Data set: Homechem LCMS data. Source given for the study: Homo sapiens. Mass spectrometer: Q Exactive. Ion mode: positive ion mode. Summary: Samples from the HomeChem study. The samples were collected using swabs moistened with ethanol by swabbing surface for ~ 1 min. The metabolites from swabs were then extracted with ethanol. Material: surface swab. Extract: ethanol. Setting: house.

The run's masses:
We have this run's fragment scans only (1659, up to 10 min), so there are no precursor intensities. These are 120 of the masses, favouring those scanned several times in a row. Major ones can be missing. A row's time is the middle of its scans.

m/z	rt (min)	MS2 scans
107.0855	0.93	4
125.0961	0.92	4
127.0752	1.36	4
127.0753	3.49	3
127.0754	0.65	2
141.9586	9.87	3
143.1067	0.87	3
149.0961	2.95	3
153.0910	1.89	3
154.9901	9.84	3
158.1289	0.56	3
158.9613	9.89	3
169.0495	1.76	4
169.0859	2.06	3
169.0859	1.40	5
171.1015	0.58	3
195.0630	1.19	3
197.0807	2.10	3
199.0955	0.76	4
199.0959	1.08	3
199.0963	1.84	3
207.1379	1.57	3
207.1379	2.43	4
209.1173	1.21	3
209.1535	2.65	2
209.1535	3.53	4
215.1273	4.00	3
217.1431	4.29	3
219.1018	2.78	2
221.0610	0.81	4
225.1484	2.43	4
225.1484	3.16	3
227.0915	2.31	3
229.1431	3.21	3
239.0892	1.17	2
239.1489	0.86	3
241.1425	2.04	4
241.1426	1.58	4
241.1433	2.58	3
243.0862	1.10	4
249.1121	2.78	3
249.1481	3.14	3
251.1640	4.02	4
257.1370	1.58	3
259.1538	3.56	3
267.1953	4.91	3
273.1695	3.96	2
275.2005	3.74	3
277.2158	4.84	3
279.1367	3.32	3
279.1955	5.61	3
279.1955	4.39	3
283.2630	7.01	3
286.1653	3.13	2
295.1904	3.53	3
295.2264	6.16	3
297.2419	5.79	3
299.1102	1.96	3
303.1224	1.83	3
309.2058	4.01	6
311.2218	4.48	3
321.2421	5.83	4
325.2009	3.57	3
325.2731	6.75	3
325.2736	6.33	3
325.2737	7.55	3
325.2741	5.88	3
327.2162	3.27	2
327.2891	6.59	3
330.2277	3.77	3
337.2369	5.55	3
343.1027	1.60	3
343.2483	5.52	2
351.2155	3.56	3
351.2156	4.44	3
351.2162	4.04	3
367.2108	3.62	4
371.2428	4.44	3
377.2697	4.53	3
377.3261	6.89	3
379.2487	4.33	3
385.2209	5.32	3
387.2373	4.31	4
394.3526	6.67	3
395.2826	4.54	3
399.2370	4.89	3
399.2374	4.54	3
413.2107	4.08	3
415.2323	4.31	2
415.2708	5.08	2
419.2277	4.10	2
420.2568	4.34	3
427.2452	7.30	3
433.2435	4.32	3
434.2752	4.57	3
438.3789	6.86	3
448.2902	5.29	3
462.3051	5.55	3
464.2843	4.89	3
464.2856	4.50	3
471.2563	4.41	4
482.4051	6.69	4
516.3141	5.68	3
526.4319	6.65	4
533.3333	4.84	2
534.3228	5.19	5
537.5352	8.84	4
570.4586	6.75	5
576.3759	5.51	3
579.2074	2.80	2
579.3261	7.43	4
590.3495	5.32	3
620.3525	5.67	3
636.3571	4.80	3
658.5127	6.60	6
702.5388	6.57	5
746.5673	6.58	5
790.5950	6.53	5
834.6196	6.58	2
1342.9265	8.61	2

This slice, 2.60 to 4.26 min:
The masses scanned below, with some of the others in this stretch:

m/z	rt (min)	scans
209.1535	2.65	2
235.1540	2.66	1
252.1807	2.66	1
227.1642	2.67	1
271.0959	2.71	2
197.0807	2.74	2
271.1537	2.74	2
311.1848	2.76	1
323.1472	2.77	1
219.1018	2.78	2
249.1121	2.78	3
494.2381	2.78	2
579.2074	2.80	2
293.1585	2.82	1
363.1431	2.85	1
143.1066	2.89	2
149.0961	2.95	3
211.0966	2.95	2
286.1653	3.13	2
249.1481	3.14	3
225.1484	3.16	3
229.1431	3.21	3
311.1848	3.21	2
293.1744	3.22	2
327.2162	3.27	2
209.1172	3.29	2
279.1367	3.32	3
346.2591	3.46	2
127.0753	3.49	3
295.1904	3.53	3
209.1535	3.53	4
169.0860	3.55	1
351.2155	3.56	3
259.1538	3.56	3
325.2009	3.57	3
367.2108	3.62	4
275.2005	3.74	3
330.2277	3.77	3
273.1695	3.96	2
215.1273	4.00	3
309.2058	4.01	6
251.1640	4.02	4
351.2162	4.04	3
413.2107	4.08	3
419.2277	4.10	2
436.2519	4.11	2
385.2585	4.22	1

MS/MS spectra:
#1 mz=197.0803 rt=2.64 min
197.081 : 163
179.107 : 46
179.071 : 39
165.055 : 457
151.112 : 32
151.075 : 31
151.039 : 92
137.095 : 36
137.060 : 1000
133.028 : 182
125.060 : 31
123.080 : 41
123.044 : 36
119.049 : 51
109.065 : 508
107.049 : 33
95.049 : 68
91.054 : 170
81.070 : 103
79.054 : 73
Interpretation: Ion formula C10H13O4+; adduct and structure open.
Peak formulas, by exact mass: 79.054: C6H7+; 81.070: C6H9+; 91.054: C7H7+; 95.049: C6H7O+; 109.065: C7H9O+ (C3H4O3 lost); 119.049: C8H7O+ (C2H6O3 lost); 133.028: C8H5O2+; 137.060: C8H9O2+ (C2H4O2 lost); 151.039: C8H7O3+ (C2H6O lost); 165.055: C9H9O3+ (CH4O lost); 197.081: C10H13O4+ (precursor)

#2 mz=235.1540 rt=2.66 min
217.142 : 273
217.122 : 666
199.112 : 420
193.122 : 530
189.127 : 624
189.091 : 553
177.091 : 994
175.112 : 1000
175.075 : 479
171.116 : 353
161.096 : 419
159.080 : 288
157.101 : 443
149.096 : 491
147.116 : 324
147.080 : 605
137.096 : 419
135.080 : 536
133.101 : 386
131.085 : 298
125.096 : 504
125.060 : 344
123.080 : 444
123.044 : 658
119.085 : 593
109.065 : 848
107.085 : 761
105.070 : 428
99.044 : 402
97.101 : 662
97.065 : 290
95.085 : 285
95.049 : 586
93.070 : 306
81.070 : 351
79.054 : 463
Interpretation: Ion formula C11H23O5+; adduct and structure open. This scan alone may not settle the call.
Peak formulas, by exact mass: 79.054: C6H7+; 81.070: C6H9+; 93.070: C7H9+; 95.049: C6H7O+; 95.085: C7H11+; 97.065: C6H9O+; 97.101: C7H13+; 99.044: C5H7O2+; 105.070: C8H9+; 107.085: C8H11+; 109.065: C7H9O+; 119.085: C9H11+; 123.044: C7H7O2+; 125.060: C7H9O2+; 131.085: C10H11+; 137.096: C9H13O+; 147.080: C10H11O+; 149.096: C10H13O+

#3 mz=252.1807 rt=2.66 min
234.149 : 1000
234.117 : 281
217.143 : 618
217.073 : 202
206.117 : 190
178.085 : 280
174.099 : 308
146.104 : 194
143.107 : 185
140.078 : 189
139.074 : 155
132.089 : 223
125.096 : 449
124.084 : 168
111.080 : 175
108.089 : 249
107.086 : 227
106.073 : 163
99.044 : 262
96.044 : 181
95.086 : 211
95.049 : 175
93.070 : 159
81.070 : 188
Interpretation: Best ion formula, uncertain: C11H26NO5+. Another ion of the same compound would help confirm this.

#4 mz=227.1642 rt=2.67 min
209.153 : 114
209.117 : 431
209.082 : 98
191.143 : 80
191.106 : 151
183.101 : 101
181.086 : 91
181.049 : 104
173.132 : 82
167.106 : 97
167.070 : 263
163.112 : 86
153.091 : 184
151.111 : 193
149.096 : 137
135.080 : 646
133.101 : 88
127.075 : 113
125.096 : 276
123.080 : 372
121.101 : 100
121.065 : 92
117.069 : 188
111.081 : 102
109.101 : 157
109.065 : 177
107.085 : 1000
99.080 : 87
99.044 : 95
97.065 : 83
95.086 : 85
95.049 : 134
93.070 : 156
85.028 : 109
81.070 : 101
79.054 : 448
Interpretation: Likely formula C13H22O3 ([M+H]+, ion C13H23O3+).
Peak formulas, by exact mass: 79.054: C6H7+; 81.070: C6H9+; 85.028: C4H5O2+; 93.070: C7H9+; 95.049: C6H7O+; 95.086: C7H11+; 97.065: C6H9O+; 99.044: C5H7O2+; 99.080: C6H11O+; 107.085: C8H11+; 109.065: C7H9O+; 109.101: C8H13+; 111.081: C7H11O+; 117.069: C9H9+; 121.065: C8H9O+; 127.075: C7H11O2+; 149.096: C10H13O+; 151.111: C10H15O+ (C3H8O2 lost); 153.091: C9H13O2+ (C4H10O lost); 163.112: C11H15O+; 167.106: C10H15O2+ (C3H8O lost); 173.132: C13H17+ (3 H2O lost); 183.101: C10H15O3+ (C3H8 lost); 191.143: C13H19O+ (2 H2O lost); 209.153: C13H21O2+ (H2O lost)

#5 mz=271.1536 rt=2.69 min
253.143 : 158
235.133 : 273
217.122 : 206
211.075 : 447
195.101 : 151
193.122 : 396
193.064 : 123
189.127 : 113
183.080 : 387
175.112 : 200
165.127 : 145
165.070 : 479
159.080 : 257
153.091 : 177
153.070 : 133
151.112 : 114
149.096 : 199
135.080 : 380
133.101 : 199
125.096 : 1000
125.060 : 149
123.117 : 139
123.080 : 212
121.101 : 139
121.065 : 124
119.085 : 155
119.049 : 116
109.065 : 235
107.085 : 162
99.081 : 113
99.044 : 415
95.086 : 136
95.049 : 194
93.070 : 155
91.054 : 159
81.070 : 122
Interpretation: Likely formula C14H22O5 ([M+H]+, ion C14H23O5+).
Peak formulas, by exact mass: 81.070: C6H9+; 91.054: C7H7+; 93.070: C7H9+; 95.049: C6H7O+; 95.086: C7H11+; 99.044: C5H7O2+; 99.081: C6H11O+; 107.085: C8H11+; 109.065: C7H9O+; 119.049: C8H7O+; 119.085: C9H11+; 121.065: C8H9O+; 123.117: C9H15+; 125.060: C7H9O2+; 149.096: C10H13O+; 151.112: C10H15O+; 153.070: C12H9+; 153.091: C9H13O2+; 159.080: C11H11O+; 165.127: C11H17O+; 175.112: C12H15O+; 183.080: C13H11O+; 189.127: C13H17O+; 193.122: C12H17O2+ (C2H6O3 lost); 195.101: C11H15O3+ (C3H8O2 lost); 217.122: C14H17O2+ (3 H2O lost); 235.133: C14H19O3+ (2 H2O lost); 253.143: C14H21O4+ (H2O lost)

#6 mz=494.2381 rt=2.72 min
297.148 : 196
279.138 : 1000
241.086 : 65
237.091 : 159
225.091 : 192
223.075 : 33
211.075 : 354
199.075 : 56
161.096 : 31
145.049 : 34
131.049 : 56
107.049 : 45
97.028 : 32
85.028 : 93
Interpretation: Likely formula C25H32O9 ([M+NH4]+, ion C25H36NO9+). Much of the strong signal is not assigned to this ion.

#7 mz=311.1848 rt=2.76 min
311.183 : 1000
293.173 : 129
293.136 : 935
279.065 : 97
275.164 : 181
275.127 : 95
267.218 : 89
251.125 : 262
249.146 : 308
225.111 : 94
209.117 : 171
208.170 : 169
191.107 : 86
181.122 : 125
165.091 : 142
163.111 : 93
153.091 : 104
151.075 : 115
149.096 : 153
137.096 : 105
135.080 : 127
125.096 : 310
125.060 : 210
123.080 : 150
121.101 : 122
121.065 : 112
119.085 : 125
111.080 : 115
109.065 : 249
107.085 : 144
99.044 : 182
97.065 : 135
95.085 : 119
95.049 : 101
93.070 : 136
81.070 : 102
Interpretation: Best ion formula, uncertain: C17H27O5+. This scan alone may not settle the call.
Peak formulas, by exact mass: 81.070: C6H9+; 93.070: C7H9+; 95.049: C6H7O+; 95.085: C7H11+; 97.065: C6H9O+; 99.044: C5H7O2+; 107.085: C8H11+; 109.065: C7H9O+; 111.080: C7H11O+; 119.085: C9H11+; 121.065: C8H9O+; 125.060: C7H9O2+; 137.096: C9H13O+; 149.096: C10H13O+; 151.075: C9H11O2+; 153.091: C9H13O2+; 163.111: C11H15O+; 165.091: C10H13O2+; 181.122: C11H17O2+; 191.107: C12H15O2+; 209.117: C12H17O3+; 225.111: C12H17O4+ (C5H10O lost); 275.164: C17H23O3+ (2 H2O lost); 293.173: C17H25O4+ (H2O lost); 311.183: C17H27O5+ (precursor)

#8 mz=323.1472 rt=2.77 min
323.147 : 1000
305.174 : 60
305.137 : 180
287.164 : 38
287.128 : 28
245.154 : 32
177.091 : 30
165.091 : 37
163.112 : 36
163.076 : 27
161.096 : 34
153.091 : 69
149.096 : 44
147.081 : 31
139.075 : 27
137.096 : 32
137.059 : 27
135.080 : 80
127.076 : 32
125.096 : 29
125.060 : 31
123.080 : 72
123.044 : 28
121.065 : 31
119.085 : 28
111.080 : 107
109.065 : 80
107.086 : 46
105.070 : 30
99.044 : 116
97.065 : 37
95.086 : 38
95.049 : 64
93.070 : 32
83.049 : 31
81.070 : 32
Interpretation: Likely formula C15H24O6 ([M+Na]+, ion C15H24NaO6+). This scan alone may not settle the call.
Peak formulas, by exact mass: 81.070: C6H9+; 83.049: C5H7O+; 93.070: C7H9+; 95.049: C6H7O+; 95.086: C7H11+; 97.065: C6H9O+; 99.044: C5H7O2+; 105.070: C8H9+; 107.086: C8H11+; 109.065: C7H9O+; 111.080: C7H11O+; 119.085: C9H11+; 121.065: C8H9O+; 123.044: C7H7O2+; 125.060: C7H9O2+; 127.076: C7H11O2+; 137.059: C8H9O2+; 137.096: C9H13O+; 139.075: C8H11O2+; 147.081: C10H11O+; 149.096: C10H13O+; 153.091: C9H13O2+; 161.096: C11H13O+; 163.076: C10H11O2+; 163.112: C11H15O+; 165.091: C10H13O2+; 177.091: C11H13O2+; 305.137: C15H22NaO5+ (H2O lost); 323.147: C15H24NaO6+ (precursor)

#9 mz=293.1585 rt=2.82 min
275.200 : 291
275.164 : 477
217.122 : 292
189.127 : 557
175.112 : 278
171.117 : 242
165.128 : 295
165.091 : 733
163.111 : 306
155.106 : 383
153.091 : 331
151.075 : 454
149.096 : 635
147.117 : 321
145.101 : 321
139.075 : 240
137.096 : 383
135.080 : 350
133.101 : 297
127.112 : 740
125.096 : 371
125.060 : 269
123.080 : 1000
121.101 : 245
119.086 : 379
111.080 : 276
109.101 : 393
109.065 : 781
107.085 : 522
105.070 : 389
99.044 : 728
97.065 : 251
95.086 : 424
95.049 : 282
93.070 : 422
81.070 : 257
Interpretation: Tentatively the lipid MG 10:1;O3 (C13H24O7, [M+H]+). This scan alone may not settle the call.
Peak formulas, by exact mass: 81.070: C6H9+; 93.070: C7H9+; 95.049: C6H7O+; 95.086: C7H11+; 97.065: C6H9O+; 99.044: C5H7O2+; 105.070: C8H9+; 107.085: C8H11+; 109.065: C7H9O+; 109.101: C8H13+; 111.080: C7H11O+; 119.086: C9H11+; 125.060: C7H9O2+; 127.112: C8H15O+; 137.096: C9H13O+; 139.075: C8H11O2+; 145.101: C11H13+; 147.117: C11H15+; 149.096: C10H13O+; 151.075: C9H11O2+; 153.091: C9H13O2+; 155.106: C9H15O2+; 163.111: C11H15O+; 165.091: C10H13O2+; 165.128: C11H17O+; 175.112: C12H15O+

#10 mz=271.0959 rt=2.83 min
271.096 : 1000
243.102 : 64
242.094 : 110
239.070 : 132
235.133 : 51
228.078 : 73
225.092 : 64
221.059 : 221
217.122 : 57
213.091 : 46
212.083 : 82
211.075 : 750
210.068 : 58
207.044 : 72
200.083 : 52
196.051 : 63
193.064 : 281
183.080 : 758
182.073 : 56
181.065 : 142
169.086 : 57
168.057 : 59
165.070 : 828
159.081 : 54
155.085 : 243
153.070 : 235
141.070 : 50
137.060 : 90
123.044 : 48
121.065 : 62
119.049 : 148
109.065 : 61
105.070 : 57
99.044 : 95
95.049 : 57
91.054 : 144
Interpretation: Tentatively COc1cc(C=Cc2ccc(O)c(C=O)c2)ccc1O or a related isomer (C16H14O4, [M+H]+). Class: Stilbenes.
Possible structures for C16H14O4 [M+H]+ (probability): COc1cc(C=Cc2ccc(O)c(C=O)c2)ccc1O, p=0.12; COc1cc(C=Cc2ccc(O)cc2)cc(C=O)c1O (in silico), p=0.05; other, p=0.83
Peak formulas, by exact mass: 91.054: C7H7+; 95.049: C6H7O+; 99.044: C5H7O2+; 105.070: C8H9+; 109.065: C7H9O+; 119.049: C8H7O+; 121.065: C8H9O+; 123.044: C7H7O2+; 137.060: C8H9O2+; 141.070: C11H9+; 153.070: C12H9+; 155.085: C12H11+; 159.081: C11H11O+; 165.070: C13H9+; 181.065: C13H9O+ (C3H6O3 lost); 183.080: C13H11O+ (C3H4O3 lost); 193.064: C14H9O+ (C2H6O3 lost); 211.075: C14H11O2+ (C2H4O2 lost); 213.091: C14H13O2+ (C2H2O2 lost); 221.059: C15H9O2+; 225.092: C15H13O2+ (CH2O2 lost); 239.070: C15H11O3+ (CH4O lost); 242.094: C15H14O3+•; 243.102: C15H15O3+ (CO lost); 271.096: C16H15O4+ (precursor)

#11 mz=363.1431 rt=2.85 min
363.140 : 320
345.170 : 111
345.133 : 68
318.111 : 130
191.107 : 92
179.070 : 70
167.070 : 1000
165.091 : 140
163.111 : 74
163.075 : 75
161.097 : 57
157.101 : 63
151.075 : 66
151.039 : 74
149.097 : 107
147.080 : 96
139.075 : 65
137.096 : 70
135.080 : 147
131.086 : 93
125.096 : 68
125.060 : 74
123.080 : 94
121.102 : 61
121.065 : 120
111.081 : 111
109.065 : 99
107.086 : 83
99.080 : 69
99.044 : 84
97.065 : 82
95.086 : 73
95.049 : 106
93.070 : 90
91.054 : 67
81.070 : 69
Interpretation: Ion formula C19H23O7+; adduct and structure open.
Peak formulas, by exact mass: 81.070: C6H9+; 91.054: C7H7+; 93.070: C7H9+; 95.049: C6H7O+; 95.086: C7H11+; 97.065: C6H9O+; 99.044: C5H7O2+; 99.080: C6H11O+; 107.086: C8H11+; 109.065: C7H9O+; 111.081: C7H11O+; 121.065: C8H9O+; 125.060: C7H9O2+; 131.086: C10H11+; 137.096: C9H13O+; 139.075: C8H11O2+; 147.080: C10H11O+; 149.097: C10H13O+; 151.039: C8H7O3+; 151.075: C9H11O2+; 157.101: C12H13+; 161.097: C11H13O+; 163.075: C10H11O2+; 163.111: C11H15O+; 165.091: C10H13O2+; 167.070: C9H11O3+; 179.070: C10H11O3+; 191.107: C12H15O2+; 318.111: C17H18O6+•; 345.133: C19H21O6+ (H2O lost); 363.140: C19H23O7+ (precursor)

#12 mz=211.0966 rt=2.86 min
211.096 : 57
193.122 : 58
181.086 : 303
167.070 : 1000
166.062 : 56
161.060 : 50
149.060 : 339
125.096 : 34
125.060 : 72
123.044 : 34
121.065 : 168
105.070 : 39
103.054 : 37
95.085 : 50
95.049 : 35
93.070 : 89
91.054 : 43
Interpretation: Ion formula C11H15O4+; adduct and structure open. This scan alone may not settle the call.
Peak formulas, by exact mass: 91.054: C7H7+; 93.070: C7H9+; 95.085: C7H11+; 121.065: C8H9O+ (C3H6O3 lost); 125.060: C7H9O2+ (C4H6O2 lost); 149.060: C9H9O2+ (C2H6O2 lost); 161.060: C10H9O2+; 167.070: C9H11O3+ (C2H4O lost); 181.086: C10H13O3+ (CH2O lost); 211.096: C11H15O4+ (precursor)

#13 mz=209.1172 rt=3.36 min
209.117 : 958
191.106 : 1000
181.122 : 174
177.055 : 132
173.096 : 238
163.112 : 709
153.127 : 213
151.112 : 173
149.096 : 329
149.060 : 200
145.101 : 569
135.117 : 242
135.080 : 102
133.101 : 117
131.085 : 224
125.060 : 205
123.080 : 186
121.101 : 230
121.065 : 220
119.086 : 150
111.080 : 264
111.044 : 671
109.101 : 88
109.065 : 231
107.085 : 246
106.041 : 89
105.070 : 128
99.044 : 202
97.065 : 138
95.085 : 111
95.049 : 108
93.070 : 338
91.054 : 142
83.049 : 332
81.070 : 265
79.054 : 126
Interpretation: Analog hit: 5-(6-Methyl-6-hydroxyheptyl)furan-2(5H)-one | CC(C)(O)CCCCCC1C=CC(=O)O1 | [M+H-H2O]+ | delta +13.9793 | +O -H2. 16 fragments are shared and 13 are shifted. That gives C12H17O3+. The link is tentative.
Peak formulas, by exact mass: 79.054: C6H7+; 81.070: C6H9+; 83.049: C5H7O+; 93.070: C7H9+; 95.049: C6H7O+; 95.085: C7H11+; 97.065: C6H9O+; 99.044: C5H7O2+; 105.070: C8H9+; 107.085: C8H11+; 109.065: C7H9O+; 109.101: C8H13+; 111.044: C6H7O2+ (C6H10O lost); 111.080: C7H11O+ (C5H6O2 lost); 119.086: C9H11+ (C3H6O3 lost); 121.065: C8H9O+ (C4H8O2 lost); 125.060: C7H9O2+ (C5H8O lost); 131.085: C10H11+ (C2H6O3 lost); 135.117: C10H15+ (C2H2O3 lost); 149.060: C9H9O2+ (C3H8O lost); 149.096: C10H13O+ (C2H4O2 lost); 163.112: C11H15O+ (CH2O2 lost); 173.096: C12H13O+ (2 H2O lost); 191.106: C12H15O2+ (H2O lost); 209.117: C12H17O3+ (precursor)

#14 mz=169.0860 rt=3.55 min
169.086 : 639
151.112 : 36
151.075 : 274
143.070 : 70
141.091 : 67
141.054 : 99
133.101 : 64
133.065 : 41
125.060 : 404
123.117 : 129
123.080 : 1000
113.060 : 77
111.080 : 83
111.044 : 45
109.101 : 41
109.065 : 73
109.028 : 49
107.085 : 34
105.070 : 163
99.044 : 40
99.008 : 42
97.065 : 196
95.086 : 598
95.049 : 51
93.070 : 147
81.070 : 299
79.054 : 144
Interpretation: Level 3: related to the [M+H-H2O]+ ion of 3,4-dihydroxyphenylglycol, OCC(O)c1ccc(O)c(O)c1, with +CH4 (+16.0313 Da). (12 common, 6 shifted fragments) That gives C9H13O3+. The link is tentative.
Peak formulas, by exact mass: 79.054: C6H7+ (C3H6O3 lost); 81.070: C6H9+ (C3H4O3 lost); 93.070: C7H9+ (C2H4O3 lost); 95.049: C6H7O+ (C3H6O2 lost); 95.086: C7H11+ (C2H2O3 lost); 97.065: C6H9O+ (C3H4O2 lost); 107.085: C8H11+ (CH2O3 lost); 109.028: C6H5O2+ (C3H8O lost); 109.065: C7H9O+ (C2H4O2 lost); 111.044: C6H7O2+ (C3H6O lost); 111.080: C7H11O+ (C2H2O2 lost); 125.060: C7H9O2+ (C2H4O lost); 141.091: C8H13O2+ (CO lost); 151.075: C9H11O2+ (H2O lost); 169.086: C9H13O3+ (precursor)

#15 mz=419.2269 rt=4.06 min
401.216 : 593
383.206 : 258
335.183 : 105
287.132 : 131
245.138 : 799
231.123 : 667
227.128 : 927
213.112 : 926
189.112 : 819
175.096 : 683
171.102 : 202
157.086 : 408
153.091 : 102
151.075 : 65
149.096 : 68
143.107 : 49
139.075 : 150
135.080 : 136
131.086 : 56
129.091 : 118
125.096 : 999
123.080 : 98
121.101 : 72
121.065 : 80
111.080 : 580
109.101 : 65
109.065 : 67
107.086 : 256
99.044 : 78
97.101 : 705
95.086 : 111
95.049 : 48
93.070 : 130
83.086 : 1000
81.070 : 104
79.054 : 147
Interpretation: Best ion formula, uncertain: C20H35O9+. Another ion of the same compound would help confirm this.
Peak formulas, by exact mass: 79.054: C6H7+; 81.070: C6H9+; 83.086: C6H11+; 93.070: C7H9+; 95.049: C6H7O+; 95.086: C7H11+; 97.101: C7H13+; 99.044: C5H7O2+; 107.086: C8H11+; 109.065: C7H9O+; 109.101: C8H13+; 111.080: C7H11O+; 121.065: C8H9O+; 129.091: C7H13O2+; 131.086: C10H11+; 139.075: C8H11O2+; 143.107: C8H15O2+; 149.096: C10H13O+; 151.075: C9H11O2+; 153.091: C9H13O2+; 157.086: C8H13O3+; 171.102: C9H15O3+; 175.096: C8H15O4+; 189.112: C9H17O4+; 213.112: C11H17O4+; 227.128: C12H19O4+; 231.123: C11H19O5+; 245.138: C12H21O5+; 383.206: C20H31O7+ (2 H2O lost); 401.216: C20H33O8+ (H2O lost)

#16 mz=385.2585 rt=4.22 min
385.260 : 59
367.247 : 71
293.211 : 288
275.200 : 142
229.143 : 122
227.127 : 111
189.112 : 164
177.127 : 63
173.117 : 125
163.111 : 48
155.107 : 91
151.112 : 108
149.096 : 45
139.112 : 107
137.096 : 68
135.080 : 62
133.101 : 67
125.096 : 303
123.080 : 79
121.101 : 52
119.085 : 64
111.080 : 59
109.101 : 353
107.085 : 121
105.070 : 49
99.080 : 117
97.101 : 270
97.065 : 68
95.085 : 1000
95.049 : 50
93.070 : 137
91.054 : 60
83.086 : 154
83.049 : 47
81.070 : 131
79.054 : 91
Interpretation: Best ion formula, uncertain: C21H37O6+.
Peak formulas, by exact mass: 79.054: C6H7+; 81.070: C6H9+; 83.049: C5H7O+; 83.086: C6H11+; 91.054: C7H7+; 93.070: C7H9+; 95.049: C6H7O+; 95.085: C7H11+; 97.065: C6H9O+; 97.101: C7H13+; 99.080: C6H11O+; 105.070: C8H9+; 107.085: C8H11+; 109.101: C8H13+; 111.080: C7H11O+; 119.085: C9H11+; 137.096: C9H13O+; 139.112: C9H15O+; 149.096: C10H13O+; 151.112: C10H15O+; 155.107: C9H15O2+; 163.111: C11H15O+; 173.117: C9H17O3+; 177.127: C12H17O+; 189.112: C9H17O4+; 227.127: C12H19O4+; 229.143: C12H21O4+; 275.200: C18H27O2+; 293.211: C18H29O3+ (C3H8O3 lost); 367.247: C21H35O5+ (H2O lost); 385.260: C21H37O6+ (precursor)

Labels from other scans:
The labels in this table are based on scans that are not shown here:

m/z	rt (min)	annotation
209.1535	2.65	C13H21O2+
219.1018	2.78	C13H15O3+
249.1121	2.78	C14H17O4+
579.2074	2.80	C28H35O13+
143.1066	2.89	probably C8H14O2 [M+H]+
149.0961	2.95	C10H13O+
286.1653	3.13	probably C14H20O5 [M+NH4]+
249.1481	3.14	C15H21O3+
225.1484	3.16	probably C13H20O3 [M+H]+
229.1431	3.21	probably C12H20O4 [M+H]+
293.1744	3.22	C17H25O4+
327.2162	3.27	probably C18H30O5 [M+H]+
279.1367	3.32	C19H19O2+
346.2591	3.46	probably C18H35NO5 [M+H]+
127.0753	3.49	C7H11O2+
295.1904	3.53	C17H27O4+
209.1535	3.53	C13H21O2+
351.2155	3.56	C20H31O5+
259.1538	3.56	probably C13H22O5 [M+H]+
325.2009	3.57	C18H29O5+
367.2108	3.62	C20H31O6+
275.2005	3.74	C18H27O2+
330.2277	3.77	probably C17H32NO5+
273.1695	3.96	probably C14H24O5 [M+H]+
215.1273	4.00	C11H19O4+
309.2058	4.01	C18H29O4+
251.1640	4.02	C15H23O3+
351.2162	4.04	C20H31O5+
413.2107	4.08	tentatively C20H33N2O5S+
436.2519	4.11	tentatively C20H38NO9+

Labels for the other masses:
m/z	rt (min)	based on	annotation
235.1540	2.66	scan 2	probably C11H23O5+
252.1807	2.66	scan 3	tentatively C11H26NO5+
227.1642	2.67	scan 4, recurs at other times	probably C13H22O3 [M+H]+ (perhaps background, or a peak's tail)
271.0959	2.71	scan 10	tentatively COc1cc(C=Cc2ccc(O)c(C=O)c2)ccc1O or an isomer, C16H14O4 [M+H]+
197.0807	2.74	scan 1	C10H13O4+
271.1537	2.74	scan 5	probably C14H22O5 [M+H]+
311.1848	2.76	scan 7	tentatively C17H27O5+
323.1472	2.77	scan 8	probably C15H24O6 [M+Na]+
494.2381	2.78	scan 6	probably C25H32O9 [M+NH4]+ (the spectrum may be mixed)
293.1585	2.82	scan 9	tentatively MG 10:1;O3, C13H24O7 [M+H]+
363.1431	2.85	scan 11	C19H23O7+
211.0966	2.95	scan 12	probably C11H15O4+
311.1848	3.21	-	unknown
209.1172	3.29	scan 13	C12H17O3+
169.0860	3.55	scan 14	C9H13O3+
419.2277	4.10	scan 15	tentatively C20H35O9+
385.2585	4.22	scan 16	tentatively C21H37O6+